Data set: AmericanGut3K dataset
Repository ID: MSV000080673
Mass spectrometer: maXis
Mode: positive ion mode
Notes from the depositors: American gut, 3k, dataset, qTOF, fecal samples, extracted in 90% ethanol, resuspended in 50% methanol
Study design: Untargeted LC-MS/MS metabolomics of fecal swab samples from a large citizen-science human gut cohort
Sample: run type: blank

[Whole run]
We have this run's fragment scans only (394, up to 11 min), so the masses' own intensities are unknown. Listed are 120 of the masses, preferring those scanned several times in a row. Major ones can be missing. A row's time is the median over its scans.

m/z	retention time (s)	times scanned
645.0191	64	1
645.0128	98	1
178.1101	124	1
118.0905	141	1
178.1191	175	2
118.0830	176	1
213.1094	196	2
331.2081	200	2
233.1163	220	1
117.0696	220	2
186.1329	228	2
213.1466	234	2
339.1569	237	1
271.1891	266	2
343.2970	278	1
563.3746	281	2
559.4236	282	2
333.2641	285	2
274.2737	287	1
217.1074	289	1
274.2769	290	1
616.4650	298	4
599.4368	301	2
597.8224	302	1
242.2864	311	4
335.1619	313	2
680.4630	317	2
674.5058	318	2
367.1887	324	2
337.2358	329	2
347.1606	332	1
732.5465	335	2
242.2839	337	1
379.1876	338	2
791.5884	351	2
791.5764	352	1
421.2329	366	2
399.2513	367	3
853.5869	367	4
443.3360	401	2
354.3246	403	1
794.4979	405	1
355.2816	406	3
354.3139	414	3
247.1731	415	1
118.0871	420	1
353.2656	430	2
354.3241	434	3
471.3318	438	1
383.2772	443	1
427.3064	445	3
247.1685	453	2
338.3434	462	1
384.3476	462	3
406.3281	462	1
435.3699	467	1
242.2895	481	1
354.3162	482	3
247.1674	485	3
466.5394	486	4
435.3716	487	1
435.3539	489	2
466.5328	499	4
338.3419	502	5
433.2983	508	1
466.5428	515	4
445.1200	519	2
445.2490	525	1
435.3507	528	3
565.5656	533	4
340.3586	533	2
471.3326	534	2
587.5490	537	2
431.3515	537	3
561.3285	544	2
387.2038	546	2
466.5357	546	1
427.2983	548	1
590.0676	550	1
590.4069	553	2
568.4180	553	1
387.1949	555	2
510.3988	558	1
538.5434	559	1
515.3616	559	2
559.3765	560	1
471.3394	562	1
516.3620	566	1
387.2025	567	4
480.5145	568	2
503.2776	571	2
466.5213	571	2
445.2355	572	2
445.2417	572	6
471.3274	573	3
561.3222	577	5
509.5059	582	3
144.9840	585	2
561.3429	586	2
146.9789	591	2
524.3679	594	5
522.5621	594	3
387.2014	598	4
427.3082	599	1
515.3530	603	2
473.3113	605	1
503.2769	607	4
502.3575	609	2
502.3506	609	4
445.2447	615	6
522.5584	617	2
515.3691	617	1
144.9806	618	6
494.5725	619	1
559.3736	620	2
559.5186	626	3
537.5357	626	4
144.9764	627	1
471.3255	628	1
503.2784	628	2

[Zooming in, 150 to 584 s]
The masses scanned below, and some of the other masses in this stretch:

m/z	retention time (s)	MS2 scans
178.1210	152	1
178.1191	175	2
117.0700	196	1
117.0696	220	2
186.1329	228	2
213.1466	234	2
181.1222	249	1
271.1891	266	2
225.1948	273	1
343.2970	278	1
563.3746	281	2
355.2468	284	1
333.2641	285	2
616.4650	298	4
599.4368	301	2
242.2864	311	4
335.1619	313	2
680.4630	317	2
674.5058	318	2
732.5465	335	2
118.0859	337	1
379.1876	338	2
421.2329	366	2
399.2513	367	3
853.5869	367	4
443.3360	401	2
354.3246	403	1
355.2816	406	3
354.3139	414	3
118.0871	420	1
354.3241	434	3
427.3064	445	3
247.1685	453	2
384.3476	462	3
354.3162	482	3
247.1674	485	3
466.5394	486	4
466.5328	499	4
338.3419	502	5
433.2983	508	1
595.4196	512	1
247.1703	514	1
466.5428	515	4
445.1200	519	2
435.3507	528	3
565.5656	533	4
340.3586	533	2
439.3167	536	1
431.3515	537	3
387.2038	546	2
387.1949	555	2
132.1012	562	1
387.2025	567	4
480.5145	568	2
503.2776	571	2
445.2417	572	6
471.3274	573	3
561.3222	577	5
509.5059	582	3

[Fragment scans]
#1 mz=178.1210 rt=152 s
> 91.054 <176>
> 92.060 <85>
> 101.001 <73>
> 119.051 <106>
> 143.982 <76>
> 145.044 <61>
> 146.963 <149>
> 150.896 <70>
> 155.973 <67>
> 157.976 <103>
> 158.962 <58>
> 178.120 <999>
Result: Tentative composition C9H17NNaO+. This scan alone may not settle the call.

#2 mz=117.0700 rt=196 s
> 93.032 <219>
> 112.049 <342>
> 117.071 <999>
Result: Ion formula C9H9+; adduct and structure open. This scan alone may not settle the call.

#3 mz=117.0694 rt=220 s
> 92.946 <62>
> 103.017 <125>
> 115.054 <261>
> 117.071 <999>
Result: Tentative composition C9H9+. This scan alone may not settle the call.

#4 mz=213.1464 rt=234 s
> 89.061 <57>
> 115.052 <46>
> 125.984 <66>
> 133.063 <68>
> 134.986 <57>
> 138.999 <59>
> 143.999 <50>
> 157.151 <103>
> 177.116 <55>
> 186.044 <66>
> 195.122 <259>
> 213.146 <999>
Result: Tentative composition C10H22NaO3+. This ion alone may not settle the call.

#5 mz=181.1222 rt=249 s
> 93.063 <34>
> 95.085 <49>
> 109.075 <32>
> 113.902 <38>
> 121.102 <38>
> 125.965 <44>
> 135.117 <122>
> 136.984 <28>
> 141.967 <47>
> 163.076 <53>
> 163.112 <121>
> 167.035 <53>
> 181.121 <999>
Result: C11H17O2+; most likely C11H16O2 as [M+H]+. No structure assigned.

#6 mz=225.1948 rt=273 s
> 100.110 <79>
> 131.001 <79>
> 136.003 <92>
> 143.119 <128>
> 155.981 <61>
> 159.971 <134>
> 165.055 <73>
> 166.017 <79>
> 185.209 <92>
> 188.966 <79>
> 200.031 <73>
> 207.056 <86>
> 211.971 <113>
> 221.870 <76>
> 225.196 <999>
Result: Tentative composition C13H25N2O+. This scan alone may not settle the call.

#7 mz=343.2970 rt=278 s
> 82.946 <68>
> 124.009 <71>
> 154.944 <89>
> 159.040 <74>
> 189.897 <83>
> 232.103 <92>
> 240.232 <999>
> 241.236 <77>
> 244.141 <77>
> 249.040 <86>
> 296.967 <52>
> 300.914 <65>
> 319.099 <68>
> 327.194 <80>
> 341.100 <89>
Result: Tentative composition C19H39N2O3+.
Peak formulas, by exact mass:
240.232 = C15H30NO+

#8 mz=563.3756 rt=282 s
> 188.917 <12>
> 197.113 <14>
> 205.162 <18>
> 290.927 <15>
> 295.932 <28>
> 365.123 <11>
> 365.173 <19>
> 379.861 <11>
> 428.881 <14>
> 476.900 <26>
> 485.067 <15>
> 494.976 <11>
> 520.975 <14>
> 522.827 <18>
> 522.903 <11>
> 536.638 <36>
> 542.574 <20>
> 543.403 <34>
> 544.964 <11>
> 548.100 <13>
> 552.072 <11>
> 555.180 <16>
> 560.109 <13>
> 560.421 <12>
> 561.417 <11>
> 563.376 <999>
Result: Ion formula C27H56NaO10+; adduct and structure open. This ion alone may not settle the call.

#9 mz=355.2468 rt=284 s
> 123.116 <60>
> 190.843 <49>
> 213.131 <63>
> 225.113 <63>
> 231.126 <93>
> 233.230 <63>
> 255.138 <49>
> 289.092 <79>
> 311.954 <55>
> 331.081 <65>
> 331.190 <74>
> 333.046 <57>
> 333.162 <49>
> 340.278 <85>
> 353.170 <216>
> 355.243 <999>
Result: Tentative composition C18H36NaO5+. This ion alone may not settle the call.

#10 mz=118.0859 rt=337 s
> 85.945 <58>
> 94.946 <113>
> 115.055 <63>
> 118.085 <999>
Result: Tentative composition C5H12NO2+.

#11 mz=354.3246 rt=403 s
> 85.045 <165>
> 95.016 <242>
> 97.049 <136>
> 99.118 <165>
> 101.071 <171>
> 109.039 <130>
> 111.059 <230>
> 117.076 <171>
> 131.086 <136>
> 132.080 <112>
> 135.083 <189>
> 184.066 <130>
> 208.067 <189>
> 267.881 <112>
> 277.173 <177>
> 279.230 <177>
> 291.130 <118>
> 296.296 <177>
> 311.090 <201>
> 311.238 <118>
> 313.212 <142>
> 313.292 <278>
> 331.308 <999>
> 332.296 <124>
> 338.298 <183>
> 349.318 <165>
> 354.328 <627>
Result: Fragments with one fitting formula: 132.080 C9H10N+, 131.086 C10H11+, 101.071 C4H9N2O+.

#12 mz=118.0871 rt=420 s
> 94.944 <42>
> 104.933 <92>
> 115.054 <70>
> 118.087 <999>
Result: Tentative composition C5H12NO2+. May be an in-source fragment.

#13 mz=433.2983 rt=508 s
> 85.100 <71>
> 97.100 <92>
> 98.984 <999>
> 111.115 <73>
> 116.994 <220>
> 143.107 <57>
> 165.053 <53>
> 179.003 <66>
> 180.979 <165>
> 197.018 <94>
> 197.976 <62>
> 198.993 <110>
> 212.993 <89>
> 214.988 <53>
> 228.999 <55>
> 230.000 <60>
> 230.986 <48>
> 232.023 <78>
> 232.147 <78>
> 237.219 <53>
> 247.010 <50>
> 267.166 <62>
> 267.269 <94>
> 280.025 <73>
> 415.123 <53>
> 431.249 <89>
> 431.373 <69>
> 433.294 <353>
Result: Fragments with one fitting formula: 143.107 C8H15O2+, 97.100 C7H13+, 85.100 C6H13+.

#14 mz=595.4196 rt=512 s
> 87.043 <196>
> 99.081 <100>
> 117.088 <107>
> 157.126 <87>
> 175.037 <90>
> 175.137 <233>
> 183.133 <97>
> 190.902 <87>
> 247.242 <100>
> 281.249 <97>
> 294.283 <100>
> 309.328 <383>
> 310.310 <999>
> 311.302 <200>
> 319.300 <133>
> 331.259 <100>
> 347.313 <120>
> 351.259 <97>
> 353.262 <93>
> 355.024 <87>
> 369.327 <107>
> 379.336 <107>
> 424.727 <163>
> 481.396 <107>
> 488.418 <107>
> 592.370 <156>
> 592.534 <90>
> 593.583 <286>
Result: Fragments with one fitting formula: 87.043 C4H7O2+.

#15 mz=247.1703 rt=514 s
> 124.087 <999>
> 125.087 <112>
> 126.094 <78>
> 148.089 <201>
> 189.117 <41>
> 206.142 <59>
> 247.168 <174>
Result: Possibly a dimer of the ion at 124.087. Tentative formulas, best first: C16H23O2+ 0.28.

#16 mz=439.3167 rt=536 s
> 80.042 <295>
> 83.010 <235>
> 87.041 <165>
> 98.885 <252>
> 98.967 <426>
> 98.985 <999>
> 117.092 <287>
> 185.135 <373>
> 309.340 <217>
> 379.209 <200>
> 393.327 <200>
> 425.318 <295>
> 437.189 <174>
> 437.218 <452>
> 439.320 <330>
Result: Tentative composition C27H44NaO3+. This ion alone may not settle the call.

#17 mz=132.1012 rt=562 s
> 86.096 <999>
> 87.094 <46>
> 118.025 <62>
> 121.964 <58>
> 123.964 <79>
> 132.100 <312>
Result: C6H14NO2+; most likely C6H13NO2 as [M+H]+. No structure assigned. Likely class: Carboxylic acids and derivatives.
Peak formulas, by exact mass:
86.096 = C5H12N+
Chance of each structure for C6H13NO2 [M+H]+:
0.16 Isoleucine, CCC(C)C(N)C(=O)O
0.05 Leucine, CC(C)CC(N)C(=O)O
0.79 other

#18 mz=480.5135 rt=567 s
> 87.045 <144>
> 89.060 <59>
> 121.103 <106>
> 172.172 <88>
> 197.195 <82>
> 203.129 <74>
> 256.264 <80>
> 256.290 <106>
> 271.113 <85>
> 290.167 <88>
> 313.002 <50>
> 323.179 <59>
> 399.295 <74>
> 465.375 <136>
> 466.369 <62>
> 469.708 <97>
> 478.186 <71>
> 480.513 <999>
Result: Tentative composition C32H66NO+. This scan alone may not settle the call.

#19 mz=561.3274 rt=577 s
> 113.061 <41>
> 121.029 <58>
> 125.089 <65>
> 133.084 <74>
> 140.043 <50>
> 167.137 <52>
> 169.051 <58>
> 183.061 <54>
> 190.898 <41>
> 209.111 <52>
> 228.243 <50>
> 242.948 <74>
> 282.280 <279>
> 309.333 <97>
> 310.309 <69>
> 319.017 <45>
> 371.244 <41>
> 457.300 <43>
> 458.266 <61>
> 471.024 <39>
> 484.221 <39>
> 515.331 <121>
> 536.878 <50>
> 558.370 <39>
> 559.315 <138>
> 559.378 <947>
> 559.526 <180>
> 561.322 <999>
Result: Tentative composition C28H49O11+. This spectrum alone may not be enough to confirm it.

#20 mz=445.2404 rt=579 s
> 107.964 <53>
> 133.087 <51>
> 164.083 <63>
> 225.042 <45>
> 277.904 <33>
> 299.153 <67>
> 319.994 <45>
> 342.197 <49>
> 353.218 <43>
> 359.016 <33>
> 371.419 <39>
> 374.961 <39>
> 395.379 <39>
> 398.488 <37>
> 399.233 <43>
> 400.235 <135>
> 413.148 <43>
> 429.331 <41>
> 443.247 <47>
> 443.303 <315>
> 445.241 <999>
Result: Tentative composition C27H30FN4O+. This scan alone may not settle the call.

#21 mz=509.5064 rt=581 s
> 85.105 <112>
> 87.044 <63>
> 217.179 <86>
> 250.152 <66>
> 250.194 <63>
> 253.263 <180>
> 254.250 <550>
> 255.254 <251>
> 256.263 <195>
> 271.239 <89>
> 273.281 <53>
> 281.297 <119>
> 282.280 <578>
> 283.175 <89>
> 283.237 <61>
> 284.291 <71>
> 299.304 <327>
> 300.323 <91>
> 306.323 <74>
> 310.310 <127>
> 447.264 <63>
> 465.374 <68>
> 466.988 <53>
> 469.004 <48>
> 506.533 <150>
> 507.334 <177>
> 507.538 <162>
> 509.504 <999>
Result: Tentative composition C32H65N2O2+. This scan alone may not settle the call.

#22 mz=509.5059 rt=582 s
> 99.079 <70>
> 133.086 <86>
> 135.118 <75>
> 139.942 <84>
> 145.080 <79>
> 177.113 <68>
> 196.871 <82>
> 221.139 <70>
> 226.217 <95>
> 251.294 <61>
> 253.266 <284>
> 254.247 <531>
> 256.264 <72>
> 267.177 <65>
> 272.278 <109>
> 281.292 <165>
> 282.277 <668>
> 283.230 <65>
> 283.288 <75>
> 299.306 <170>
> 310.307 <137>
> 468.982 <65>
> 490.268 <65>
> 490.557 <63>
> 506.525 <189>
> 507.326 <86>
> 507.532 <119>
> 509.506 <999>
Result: Tentative composition C32H65N2O2+. This scan alone may not settle the call.

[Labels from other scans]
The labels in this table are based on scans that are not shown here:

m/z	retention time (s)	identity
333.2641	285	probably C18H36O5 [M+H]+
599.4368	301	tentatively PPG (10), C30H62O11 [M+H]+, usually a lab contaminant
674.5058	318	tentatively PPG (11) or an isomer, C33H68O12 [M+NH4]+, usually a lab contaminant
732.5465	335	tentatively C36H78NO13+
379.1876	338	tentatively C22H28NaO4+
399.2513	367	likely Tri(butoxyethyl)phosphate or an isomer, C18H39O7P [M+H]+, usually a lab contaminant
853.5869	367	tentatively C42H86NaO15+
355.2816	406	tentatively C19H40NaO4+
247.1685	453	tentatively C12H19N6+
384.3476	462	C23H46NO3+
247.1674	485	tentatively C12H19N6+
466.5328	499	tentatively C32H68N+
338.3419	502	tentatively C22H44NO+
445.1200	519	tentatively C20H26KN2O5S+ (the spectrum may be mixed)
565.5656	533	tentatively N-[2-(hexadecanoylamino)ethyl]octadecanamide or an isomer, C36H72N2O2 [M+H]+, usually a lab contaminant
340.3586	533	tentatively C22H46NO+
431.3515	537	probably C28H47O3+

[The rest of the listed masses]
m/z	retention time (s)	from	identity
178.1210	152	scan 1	tentatively C9H17NNaO+
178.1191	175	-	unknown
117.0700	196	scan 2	probably C9H9+
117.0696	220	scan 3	tentatively C9H9+
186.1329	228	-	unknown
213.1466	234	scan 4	tentatively C10H22NaO3+
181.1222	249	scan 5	probably C11H16O2 [M+H]+
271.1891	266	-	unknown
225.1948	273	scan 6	tentatively C13H25N2O+
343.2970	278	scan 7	tentatively C19H39N2O3+
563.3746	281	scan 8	probably C27H56NaO10+
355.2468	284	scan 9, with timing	probably [M+Na]+ of the molecule that gives 333.2641 (C18H36O5)
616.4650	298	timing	probably [M+NH4]+ of the molecule that gives 599.4368 (tentatively PPG (10)), usually a lab contaminant
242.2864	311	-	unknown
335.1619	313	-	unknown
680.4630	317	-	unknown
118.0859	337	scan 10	tentatively C5H12NO2+
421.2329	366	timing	probably [M+Na]+ of the molecule that gives 399.2513 (likely Tri(butoxyethyl)phosphate or an isomer), usually a lab contaminant
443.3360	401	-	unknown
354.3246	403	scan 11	unknown
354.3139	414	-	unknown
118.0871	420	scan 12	tentatively C5H12NO2+
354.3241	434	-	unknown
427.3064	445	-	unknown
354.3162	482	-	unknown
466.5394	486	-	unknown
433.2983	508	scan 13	unknown
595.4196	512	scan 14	unknown
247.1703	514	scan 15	unknown
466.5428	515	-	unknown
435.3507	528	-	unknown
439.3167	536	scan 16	tentatively C27H44NaO3+
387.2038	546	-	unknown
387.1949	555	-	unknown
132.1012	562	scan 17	probably C6H13NO2 [M+H]+
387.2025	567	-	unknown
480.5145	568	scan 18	tentatively C32H66NO+
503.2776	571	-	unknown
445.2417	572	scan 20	tentatively C27H30FN4O+
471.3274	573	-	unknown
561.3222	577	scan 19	tentatively C28H49O11+
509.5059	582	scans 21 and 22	tentatively C32H65N2O2+

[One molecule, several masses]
- At 285 s, 2 masses probably come from one molecule, C18H36O5: 333.2641 [M+H]+ and 355.2468 [M+Na]+.
- At 301 s, 2 masses probably come from one molecule, tentatively PPG (10) (C30H62O11), usually a lab contaminant: 599.4368 [M+H]+ and 616.4650 [M+NH4]+.
- At 367 s, 2 masses probably come from one molecule, likely Tri(butoxyethyl)phosphate or an isomer (C18H39O7P), usually a lab contaminant: 399.2513 [M+H]+ and 421.2329 [M+Na]+.